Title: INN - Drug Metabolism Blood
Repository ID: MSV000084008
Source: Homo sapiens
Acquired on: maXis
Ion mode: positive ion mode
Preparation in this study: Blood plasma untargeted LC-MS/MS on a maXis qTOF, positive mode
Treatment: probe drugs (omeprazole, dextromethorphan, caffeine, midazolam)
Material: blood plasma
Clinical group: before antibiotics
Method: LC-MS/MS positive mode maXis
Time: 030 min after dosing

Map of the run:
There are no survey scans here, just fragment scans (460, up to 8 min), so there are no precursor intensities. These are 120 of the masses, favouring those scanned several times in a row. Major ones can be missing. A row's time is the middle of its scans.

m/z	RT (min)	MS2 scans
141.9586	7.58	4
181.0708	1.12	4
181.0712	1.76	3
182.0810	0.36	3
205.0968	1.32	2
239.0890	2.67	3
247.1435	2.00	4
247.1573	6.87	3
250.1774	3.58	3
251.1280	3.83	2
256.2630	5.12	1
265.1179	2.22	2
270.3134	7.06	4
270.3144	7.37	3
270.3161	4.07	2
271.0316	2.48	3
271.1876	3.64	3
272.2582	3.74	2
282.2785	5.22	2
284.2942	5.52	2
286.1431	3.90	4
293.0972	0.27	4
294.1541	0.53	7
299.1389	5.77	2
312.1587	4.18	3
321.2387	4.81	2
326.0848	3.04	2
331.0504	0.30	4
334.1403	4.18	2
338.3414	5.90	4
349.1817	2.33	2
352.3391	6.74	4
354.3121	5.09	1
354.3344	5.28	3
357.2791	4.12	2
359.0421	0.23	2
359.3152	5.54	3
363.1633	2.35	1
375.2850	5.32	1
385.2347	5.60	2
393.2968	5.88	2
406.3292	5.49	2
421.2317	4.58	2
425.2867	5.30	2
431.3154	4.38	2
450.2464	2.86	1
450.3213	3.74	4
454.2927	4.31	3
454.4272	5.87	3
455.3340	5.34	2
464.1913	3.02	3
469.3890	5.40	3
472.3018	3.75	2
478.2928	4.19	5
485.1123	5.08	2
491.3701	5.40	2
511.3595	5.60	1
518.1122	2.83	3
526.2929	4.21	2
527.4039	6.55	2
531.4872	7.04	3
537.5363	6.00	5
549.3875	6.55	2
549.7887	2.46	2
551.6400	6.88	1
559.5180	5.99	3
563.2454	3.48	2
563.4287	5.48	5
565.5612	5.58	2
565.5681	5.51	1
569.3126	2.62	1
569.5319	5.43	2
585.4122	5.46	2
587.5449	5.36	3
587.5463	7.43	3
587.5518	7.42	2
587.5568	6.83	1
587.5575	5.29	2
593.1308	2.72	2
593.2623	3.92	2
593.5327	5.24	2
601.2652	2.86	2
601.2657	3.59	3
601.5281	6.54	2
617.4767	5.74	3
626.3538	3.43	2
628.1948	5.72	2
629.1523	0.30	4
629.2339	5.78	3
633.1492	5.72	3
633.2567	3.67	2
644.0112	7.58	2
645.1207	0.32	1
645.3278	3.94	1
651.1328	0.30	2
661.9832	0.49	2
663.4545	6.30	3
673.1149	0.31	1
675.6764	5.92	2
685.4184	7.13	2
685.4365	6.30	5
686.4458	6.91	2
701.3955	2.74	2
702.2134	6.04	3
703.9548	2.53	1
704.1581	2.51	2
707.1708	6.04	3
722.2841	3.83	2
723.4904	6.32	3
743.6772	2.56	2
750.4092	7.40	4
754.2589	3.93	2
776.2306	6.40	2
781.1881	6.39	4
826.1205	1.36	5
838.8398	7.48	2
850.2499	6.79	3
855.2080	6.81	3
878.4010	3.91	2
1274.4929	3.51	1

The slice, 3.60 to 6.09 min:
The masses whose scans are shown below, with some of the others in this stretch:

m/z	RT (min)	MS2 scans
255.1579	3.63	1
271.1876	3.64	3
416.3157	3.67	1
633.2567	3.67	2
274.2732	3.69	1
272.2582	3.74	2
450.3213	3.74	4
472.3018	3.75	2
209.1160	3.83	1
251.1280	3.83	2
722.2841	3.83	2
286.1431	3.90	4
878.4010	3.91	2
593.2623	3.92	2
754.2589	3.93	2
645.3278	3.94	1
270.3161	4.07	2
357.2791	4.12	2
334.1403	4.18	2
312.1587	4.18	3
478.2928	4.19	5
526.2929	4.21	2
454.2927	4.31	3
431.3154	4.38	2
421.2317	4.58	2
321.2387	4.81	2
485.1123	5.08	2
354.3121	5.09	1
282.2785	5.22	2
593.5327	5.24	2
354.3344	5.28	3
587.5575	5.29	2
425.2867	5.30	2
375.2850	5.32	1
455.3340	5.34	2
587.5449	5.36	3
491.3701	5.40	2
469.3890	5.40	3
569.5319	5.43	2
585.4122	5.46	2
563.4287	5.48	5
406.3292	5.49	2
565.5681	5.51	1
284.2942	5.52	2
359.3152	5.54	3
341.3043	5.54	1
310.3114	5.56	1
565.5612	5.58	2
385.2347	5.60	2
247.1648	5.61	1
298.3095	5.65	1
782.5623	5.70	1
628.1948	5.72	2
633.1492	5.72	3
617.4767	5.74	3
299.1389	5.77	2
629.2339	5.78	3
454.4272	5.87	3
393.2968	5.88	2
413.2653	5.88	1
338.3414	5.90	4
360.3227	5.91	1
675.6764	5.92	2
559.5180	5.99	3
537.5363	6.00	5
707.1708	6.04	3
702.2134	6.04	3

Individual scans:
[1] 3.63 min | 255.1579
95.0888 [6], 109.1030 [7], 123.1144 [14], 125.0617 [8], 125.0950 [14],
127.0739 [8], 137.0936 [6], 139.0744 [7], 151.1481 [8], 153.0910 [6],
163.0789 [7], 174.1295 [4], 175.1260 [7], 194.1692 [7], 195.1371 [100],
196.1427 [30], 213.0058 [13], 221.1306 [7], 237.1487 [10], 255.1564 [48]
Ion C14H23O4+, likely [M+H]+ of C14H22O4; structure open. A better scan would help confirm this. (p = 0.73).
Fragment ions: 255.1564 C14H23O4+ precursor | 237.1487 C14H21O3+ | 195.1371 C12H19O2+ | 153.0910 C9H13O2+ | 151.1481 C11H19+ | 139.0744 C8H11O2+ | 127.0739 C7H11O2+ | 125.0950 C8H13O+ | 109.1030 C8H13+

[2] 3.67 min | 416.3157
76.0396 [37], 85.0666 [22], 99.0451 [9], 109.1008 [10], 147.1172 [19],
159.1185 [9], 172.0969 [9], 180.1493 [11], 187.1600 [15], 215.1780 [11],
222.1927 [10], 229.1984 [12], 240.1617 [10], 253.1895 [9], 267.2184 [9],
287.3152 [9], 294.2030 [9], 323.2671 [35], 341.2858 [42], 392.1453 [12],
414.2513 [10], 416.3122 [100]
Likely Glycolithocholic acid, CC(CCC(=O)NCC(=O)O)C1CCC2C3CCC4CC(O)CCC4(C)C3CCC12C or a close isomer (C26H43NO4, [M+H-H2O]+). (p = 0.73). Likely class: Steroids and steroid derivatives.
Ranked candidates for C26H43NO4 [M+H-H2O]+: Glycolithocholic acid, CC(CCC(=O)NCC(=O)O)C1CCC2C3CCC4CC(O)CCC4(C)C3CCC12C: 0.28 | not listed: 0.72
Fragment ions: 416.3122 C26H42NO3+ precursor | 341.2858 C24H37O+ | 294.2030 C17H28NO3+ | 240.1617 C13H22NO3+ | 215.1780 C16H23+ | 172.0969 C8H14NO3+ | 159.1185 C12H15+ | 147.1172 C11H15+ | 109.1008 C8H13+ | 99.0451 C5H7O2+ | 85.0666 C5H9O+ | 76.0396 C2H6NO2+

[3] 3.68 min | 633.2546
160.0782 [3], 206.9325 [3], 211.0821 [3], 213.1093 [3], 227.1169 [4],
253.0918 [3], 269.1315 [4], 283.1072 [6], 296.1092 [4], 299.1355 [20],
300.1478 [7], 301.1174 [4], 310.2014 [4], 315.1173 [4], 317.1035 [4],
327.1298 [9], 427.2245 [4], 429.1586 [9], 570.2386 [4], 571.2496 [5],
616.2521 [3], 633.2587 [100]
Ion formula probably C33H37N4O9+. The call may need more than this one scan. (p = 0.57).
Fragment ions: 633.2587 C33H37N4O9+ precursor | 327.1298 C13H19N4O6+ | 310.2014 C17H28NO4+ | 300.1478 C20H18N3+ | 283.1072 C16H15N2O3+ | 227.1169 C14H15N2O+ | 213.1093 C6H17N2O6+

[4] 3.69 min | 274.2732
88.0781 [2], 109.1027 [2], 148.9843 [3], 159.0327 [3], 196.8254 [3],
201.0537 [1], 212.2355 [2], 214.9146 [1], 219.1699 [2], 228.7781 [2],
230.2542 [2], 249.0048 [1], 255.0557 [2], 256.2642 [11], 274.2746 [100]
Ion C16H36NO2+, likely [M+H]+ of C16H35NO2; structure open.

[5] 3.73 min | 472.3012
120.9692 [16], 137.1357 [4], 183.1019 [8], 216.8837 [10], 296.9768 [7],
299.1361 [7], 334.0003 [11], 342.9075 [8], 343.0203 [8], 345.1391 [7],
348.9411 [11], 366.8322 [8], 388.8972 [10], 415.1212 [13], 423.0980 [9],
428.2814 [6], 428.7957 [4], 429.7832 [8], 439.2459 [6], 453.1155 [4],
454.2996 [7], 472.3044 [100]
Composition C26H43NNaO5+; not identified further. Another ion of the same compound would help confirm this.

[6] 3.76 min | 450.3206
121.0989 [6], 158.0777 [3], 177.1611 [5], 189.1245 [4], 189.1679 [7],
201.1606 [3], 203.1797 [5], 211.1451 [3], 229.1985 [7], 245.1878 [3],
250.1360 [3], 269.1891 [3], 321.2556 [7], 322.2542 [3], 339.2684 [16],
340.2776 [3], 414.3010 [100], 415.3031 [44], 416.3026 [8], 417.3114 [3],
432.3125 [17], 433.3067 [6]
[M+H]+ of C26H43NO5; best candidate, uncertain: glycodeoxycholic acid, CC(CCC(=O)NCC(=O)O)C1CCC2C3CCC4CC(O)CCC4(C)C3CC(O)C12C. (p = 0.52). Likely class: Steroids and steroid derivatives. A better scan would help confirm this.
Ranked candidates for C26H43NO5 [M+H]+: glycodeoxycholic acid, CC(CCC(=O)NCC(=O)O)C1CCC2C3CCC4CC(O)CCC4(C)C3CC(O)C12C: 0.52 | Glycohyodeoxycholic acid, CC(CCC(=O)NCC(=O)O)C1CCC2C3CC(O)C4CC(O)CCC4(C)C3CCC12C: 0.07 | CC(CCC(=O)NCC(=O)O)C1CCC2C3C(O)CC4C(O)CCCC4(C)C3CCC12C: 0.04 | not listed: 0.37
Fragment ions: 432.3125 C26H42NO4+ | 414.3010 C26H40NO3+ | 339.2684 C24H35O+ | 321.2556 C24H33+ | 203.1797 C15H23+

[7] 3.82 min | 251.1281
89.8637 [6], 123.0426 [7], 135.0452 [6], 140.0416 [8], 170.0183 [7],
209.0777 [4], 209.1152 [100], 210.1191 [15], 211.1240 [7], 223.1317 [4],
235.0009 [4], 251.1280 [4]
Composition C14H19O4+; not identified further. A better scan would help confirm this. (p = 0.97).
Ranked candidates for C14H20O5 [M+H-H2O]+: CCCCCc1oc(CCC(=O)O)c(C(=O)O)c1C: 0.23 | not listed: 0.77
Fragment ions: 251.1280 C14H19O4+ precursor | 209.1152 C12H17O3+ | 135.0452 C8H7O2+ | 123.0426 C7H7O2+

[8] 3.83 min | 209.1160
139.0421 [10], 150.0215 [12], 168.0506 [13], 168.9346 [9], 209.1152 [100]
Ion formula probably C12H17O3+. A better scan would help confirm this.

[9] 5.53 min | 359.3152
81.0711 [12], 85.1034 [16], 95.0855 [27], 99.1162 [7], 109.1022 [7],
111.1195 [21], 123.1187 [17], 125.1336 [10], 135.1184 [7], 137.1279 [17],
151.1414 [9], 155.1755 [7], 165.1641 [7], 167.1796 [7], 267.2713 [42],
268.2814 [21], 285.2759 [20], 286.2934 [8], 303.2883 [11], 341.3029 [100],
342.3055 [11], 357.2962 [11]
Tentatively the lipid MG 18:0 (C21H42O4, [M+H]+). (p = 0.56).
Fragment ions: 341.3029 C21H41O3+ | 303.2883 C18H39O3+ | 285.2759 C18H37O2+ | 267.2713 C18H35O+ | 167.1796 C12H23+ | 165.1641 C12H21+ | 135.1184 C10H15+ | 125.1336 C9H17+ | 123.1187 C9H15+ | 109.1022 C8H13+ | 99.1162 C7H15+ | 95.0855 C7H11+ | 81.0711 C6H9+

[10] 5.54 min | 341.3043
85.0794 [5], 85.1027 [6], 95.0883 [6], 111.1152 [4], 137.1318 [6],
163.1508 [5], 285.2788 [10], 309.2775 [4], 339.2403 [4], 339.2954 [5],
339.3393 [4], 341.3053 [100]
Comes out with scan 9, and together they fit one molecule, C21H42O4, as [M+H]+ there and [M+H-H2O]+ here. So this ion is probably C21H41O3+.
Ranked candidates for C21H40O3 [M+H]+: 2-methoxyethyl (Z)-octadec-9-enoate, CCCCCCCCC=CCCCCCCCC(=O)OCCOC: 0.16 | Glycidyl stearate, CCCCCCCCCCCCCCCCCC(=O)OCC1CO1: 0.11 | Eicosanoic acid, 11-oxo-, methyl ester, CCCCCCCCCC(=O)CCCCCCCCCC(=O)OC: 0.04 | not listed: 0.69
Fragment ions: 341.3053 C21H41O3+ precursor | 309.2775 C20H37O2+ | 285.2788 C18H37O2+ | 137.1318 C10H17+ | 111.1152 C8H15+ | 85.1027 C6H13+

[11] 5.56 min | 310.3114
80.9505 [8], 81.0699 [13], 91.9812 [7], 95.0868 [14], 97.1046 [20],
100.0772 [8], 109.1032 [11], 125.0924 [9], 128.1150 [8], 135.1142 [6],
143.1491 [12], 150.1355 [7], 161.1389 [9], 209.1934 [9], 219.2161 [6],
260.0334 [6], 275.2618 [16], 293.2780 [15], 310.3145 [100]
Ion formula probably C20H40NO+. A better scan would help confirm this.

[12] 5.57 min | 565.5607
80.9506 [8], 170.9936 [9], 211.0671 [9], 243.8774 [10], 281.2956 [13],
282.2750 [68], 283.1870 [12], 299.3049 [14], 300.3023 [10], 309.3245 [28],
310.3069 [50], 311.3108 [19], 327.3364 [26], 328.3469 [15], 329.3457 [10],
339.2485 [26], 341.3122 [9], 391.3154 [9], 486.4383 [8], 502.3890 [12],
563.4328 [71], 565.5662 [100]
Ion formula probably C36H73N2O2+. A better scan would help confirm this.

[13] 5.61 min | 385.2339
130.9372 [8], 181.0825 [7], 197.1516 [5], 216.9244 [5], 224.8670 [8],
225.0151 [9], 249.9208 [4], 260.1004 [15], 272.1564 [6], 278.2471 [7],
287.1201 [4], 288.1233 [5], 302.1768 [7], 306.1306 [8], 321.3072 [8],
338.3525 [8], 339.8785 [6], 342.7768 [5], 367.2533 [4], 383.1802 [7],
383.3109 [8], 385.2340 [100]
Ion formula probably C22H34NaO4+. A better scan would help confirm this.

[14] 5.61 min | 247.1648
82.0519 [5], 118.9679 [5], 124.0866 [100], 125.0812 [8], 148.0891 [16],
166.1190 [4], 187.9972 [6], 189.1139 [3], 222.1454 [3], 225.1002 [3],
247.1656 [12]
Ion formula probably C12H19N6+. (p = 0.85).
Fragment ions: 247.1656 C12H19N6+ precursor | 125.0812 C5H9N4+ | 124.0866 C6H10N3+

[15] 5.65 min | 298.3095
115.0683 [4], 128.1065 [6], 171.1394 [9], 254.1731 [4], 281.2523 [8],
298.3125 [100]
Ion formula probably C19H40NO+.

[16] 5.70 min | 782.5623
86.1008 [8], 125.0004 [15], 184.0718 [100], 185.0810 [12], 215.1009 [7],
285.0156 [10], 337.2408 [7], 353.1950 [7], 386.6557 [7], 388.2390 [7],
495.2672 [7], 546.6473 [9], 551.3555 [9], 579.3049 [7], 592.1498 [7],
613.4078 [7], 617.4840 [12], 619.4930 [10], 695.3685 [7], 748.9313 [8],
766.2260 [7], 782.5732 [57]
Tentatively the lipid PC 36:4 (C44H80NO8P, [M+H]+). (p = 0.61).
Fragment ions: 782.5732 C44H81NO8P+ precursor | 185.0810 C9H13O4+ | 184.0718 C5H15NO4P+ | 125.0004 C2H6O4P+

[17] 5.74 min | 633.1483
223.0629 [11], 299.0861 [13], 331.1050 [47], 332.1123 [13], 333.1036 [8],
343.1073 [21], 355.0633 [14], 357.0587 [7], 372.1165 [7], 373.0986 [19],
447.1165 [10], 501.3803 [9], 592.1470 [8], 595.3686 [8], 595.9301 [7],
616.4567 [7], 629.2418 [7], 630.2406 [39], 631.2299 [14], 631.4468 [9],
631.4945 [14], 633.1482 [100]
Ion formula probably C27H30NaO16+. Another ion of the same compound would help confirm this. (p = 0.69).
Fragment ions: 633.1482 C27H30NaO16+ precursor | 447.1165 C18H23O13+ | 333.1036 C10H21O12+ | 331.1050 C14H19O9+

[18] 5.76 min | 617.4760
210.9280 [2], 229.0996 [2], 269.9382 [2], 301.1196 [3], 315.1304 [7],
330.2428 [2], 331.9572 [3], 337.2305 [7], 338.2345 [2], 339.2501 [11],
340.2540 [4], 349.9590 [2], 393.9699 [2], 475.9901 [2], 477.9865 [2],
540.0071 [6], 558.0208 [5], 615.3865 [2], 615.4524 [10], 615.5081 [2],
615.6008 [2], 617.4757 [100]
Ion formula probably C36H66NaO6+. A better scan would help confirm this.

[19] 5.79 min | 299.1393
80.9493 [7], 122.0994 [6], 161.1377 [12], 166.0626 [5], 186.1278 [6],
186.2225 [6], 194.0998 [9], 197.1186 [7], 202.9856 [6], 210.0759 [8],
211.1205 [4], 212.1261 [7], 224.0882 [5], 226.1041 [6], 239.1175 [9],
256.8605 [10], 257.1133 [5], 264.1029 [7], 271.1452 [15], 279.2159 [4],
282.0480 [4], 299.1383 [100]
Ion formula probably C17H19N2O3+. A better scan would help confirm this.

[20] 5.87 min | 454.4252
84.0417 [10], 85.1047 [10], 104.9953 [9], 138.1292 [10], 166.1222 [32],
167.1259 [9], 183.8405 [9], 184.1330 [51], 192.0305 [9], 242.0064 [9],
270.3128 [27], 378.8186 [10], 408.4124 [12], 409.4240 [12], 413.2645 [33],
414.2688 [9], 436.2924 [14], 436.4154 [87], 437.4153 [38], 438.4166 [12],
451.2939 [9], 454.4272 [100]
Ion formula probably C28H56NO3+. (p = 0.77).
Fragment ions: 454.4272 C28H56NO3+ precursor | 436.4154 C28H54NO2+ | 270.3128 C18H40N+ | 184.1330 C10H18NO2+ | 166.1222 C10H16NO+ | 138.1292 C9H16N+

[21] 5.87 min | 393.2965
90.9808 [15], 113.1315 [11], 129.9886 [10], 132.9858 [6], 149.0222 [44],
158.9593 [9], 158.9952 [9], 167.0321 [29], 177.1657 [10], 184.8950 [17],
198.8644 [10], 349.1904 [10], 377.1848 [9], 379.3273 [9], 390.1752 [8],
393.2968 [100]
Ion formula probably C22H42NaO4+. A better scan would help confirm this.

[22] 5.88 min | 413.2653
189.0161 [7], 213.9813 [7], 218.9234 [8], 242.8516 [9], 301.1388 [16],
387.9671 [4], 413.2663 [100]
[M+Na]+ of C24H38O4; a weak lead is Dioctyl Phthalate, CCCCCCCCOC(=O)c1ccccc1C(=O)OCCCCCCCC or something close to it.

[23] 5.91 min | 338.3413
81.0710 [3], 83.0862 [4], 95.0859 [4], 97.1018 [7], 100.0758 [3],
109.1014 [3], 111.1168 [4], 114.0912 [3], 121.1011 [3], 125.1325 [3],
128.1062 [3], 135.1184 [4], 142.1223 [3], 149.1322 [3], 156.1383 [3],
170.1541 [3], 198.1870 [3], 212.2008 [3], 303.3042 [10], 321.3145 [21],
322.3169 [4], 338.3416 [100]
[M+H]+ of FA 22:1 amide, C22H43NO; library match, given at the level the spectrum supports. (fatty acid amide).
Fragment ions: 338.3416 C22H44NO+ precursor | 321.3145 C22H41O+ | 303.3042 C22H39+ | 212.2008 C13H26NO+ | 198.1870 C12H24NO+ | 170.1541 C10H20NO+ | 156.1383 C9H18NO+ | 149.1322 C11H17+ | 142.1223 C8H16NO+ | 135.1184 C10H15+ | 128.1062 C7H14NO+ | 125.1325 C9H17+ | 121.1011 C9H13+ | 114.0912 C6H12NO+ | 111.1168 C8H15+ | 109.1014 C8H13+ | 100.0758 C5H10NO+ | 97.1018 C7H13+ | 95.0859 C7H11+ | 83.0862 C6H11+ | 81.0710 C6H9+

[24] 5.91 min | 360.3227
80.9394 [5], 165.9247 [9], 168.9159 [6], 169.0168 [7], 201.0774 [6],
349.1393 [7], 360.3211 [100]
Appears at about the same time as scan 23, and the two masses fit one molecule, C22H43NO, as [M+H]+ there and [M+Na]+ here. The ion is then C22H43NNaO+.

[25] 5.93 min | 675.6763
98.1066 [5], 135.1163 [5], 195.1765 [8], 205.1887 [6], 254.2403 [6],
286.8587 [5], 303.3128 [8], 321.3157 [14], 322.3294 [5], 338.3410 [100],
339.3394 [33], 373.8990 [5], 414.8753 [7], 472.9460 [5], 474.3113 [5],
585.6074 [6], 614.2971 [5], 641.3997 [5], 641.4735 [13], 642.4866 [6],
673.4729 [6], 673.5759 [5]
Comes out with scan 23, and together they fit one molecule, C22H43NO, as [M+H]+ there and [2M+H]+ here. So this ion is probably C44H87N2O2+.
Fragment ions: 585.6074 C40H77N2+ | 339.3394 C21H43N2O+ | 338.3410 C22H44NO+ | 321.3157 C22H41O+ | 205.1887 C10H25N2O2+ | 195.1765 C13H23O+ | 135.1163 C10H15+

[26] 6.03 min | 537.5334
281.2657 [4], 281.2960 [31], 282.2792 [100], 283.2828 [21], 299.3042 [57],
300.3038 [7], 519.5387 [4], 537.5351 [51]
[M+H]+ of C34H68N2O2; a weak lead is N-[2-(hexadecanoylamino)ethyl]hexadecanamide, CCCCCCCCCCCCCCCC(=O)NCCNC(=O)CCCCCCCCCCCCCCC or something close to it. (p = 0.67). Likely class: Fatty Acyls.
Fragment ions: 537.5351 C34H69N2O2+ precursor | 299.3042 C18H39N2O+ | 282.2792 C18H36NO+ | 281.2960 C18H37N2+

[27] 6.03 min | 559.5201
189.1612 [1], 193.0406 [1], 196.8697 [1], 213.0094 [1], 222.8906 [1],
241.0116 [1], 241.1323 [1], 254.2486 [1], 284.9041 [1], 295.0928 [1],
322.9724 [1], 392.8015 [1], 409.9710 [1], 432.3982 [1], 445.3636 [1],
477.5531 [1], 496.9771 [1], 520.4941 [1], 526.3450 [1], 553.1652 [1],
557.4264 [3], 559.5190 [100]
Appears at about the same time as scan 26, and together they fit one molecule, C34H68N2O2, as [M+H]+ there and [M+Na]+ here. That would make the ion C34H68N2NaO2+.

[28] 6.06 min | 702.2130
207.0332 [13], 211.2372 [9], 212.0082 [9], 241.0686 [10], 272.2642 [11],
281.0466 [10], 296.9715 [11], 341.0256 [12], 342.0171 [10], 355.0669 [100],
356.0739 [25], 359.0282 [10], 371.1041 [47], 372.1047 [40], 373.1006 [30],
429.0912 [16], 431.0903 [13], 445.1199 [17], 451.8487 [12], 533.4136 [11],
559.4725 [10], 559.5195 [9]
Likely siloxane background ion. A better scan would help confirm this. (p = 0.93)

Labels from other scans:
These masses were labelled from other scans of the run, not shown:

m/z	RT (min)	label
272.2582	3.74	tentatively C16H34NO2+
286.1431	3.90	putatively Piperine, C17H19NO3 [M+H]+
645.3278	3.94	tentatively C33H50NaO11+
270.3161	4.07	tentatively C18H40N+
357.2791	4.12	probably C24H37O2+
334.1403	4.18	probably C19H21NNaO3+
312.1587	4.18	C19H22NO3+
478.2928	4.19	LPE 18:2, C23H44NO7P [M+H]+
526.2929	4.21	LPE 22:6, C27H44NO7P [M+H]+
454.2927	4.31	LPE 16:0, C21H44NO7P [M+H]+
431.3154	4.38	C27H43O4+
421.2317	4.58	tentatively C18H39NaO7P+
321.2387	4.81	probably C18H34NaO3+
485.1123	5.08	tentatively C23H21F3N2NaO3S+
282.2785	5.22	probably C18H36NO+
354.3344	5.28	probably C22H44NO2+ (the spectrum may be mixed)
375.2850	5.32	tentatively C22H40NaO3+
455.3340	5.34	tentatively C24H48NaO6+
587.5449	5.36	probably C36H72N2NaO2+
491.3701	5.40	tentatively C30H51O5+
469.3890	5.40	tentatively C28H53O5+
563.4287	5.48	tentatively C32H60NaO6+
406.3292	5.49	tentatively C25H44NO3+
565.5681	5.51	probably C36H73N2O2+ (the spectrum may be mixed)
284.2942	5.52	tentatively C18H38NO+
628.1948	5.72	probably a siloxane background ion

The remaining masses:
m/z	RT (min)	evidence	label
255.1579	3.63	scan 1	probably C14H22O4 [M+H]+
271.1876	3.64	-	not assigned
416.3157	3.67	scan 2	likely Glycolithocholic acid or an isomer, C26H43NO4 [M+H-H2O]+
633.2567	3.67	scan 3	tentatively C33H37N4O9+
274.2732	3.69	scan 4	probably C16H35NO2 [M+H]+
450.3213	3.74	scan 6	tentatively glycodeoxycholic acid, C26H43NO5 [M+H]+
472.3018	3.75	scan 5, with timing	probably [M+Na]+ of the molecule that gives 450.3213 (tentatively glycodeoxycholic acid)
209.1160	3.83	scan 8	tentatively C12H17O3+
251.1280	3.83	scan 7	probably C14H19O4+
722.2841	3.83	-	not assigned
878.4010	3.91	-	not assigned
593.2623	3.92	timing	probably [2M+Na]+ of the molecule that gives 286.1431 (putatively Piperine)
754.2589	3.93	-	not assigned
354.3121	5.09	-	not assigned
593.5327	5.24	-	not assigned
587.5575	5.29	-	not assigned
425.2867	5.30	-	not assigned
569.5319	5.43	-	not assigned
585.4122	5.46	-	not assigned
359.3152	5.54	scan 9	tentatively MG 18:0, C21H42O4 [M+H]+
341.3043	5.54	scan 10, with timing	probably [M+H-H2O]+ of the molecule that gives 359.3152 (tentatively MG 18:0)
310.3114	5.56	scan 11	tentatively C20H40NO+
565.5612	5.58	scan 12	tentatively C36H73N2O2+
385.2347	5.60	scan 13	tentatively C22H34NaO4+
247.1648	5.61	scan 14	tentatively C12H19N6+
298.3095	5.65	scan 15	tentatively C19H40NO+
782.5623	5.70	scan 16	tentatively PC 36:4, C44H80NO8P [M+H]+
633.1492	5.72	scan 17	tentatively C27H30NaO16+
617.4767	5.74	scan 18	tentatively C36H66NaO6+
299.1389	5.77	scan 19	tentatively C17H19N2O3+
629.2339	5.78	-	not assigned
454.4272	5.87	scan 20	tentatively C28H56NO3+
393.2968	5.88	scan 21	tentatively C22H42NaO4+
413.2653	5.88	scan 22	tentatively Dioctyl Phthalate or an isomer, C24H38O4 [M+Na]+, usually a lab contaminant
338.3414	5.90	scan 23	putatively FA 22:1 amide, C22H43NO [M+H]+, usually a lab contaminant
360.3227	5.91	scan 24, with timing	probably [M+Na]+ of the molecule that gives 338.3414 (putatively FA 22:1 amide), usually a lab contaminant
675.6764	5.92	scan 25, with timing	probably [2M+H]+ of the molecule that gives 338.3414 (putatively FA 22:1 amide), usually a lab contaminant
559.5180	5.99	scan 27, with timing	probably [M+Na]+ of the molecule that gives 537.5363 (tentatively N-[2-(hexadecanoylamino)ethyl]hexadecanamide or an isomer), usually a lab contaminant
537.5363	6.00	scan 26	tentatively N-[2-(hexadecanoylamino)ethyl]hexadecanamide or an isomer, C34H68N2O2 [M+H]+, usually a lab contaminant
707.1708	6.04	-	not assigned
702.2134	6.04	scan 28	probably a siloxane background ion

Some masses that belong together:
- At 3.74 min, 2 masses probably come from one molecule, tentatively glycodeoxycholic acid (C26H43NO5): 450.3213 [M+H]+ and 472.3018 [M+Na]+.
- At 3.90 min, 2 masses probably come from one molecule, putatively Piperine (C17H19NO3): 286.1431 [M+H]+ and 593.2623 [2M+Na]+.
- At 5.54 min, 2 masses probably come from one molecule, tentatively MG 18:0 (C21H42O4): 359.3152 [M+H]+ and 341.3043 [M+H-H2O]+.
- At 5.90 min, 3 masses probably come from one molecule, putatively FA 22:1 amide (C22H43NO), usually a lab contaminant: 338.3414 [M+H]+, 360.3227 [M+Na]+ and 675.6764 [2M+H]+.
- At 6.00 min, 2 masses probably come from one molecule, tentatively N-[2-(hexadecanoylamino)ethyl]hexadecanamide or an isomer (C34H68N2O2), usually a lab contaminant: 537.5363 [M+H]+ and 559.5180 [M+Na]+.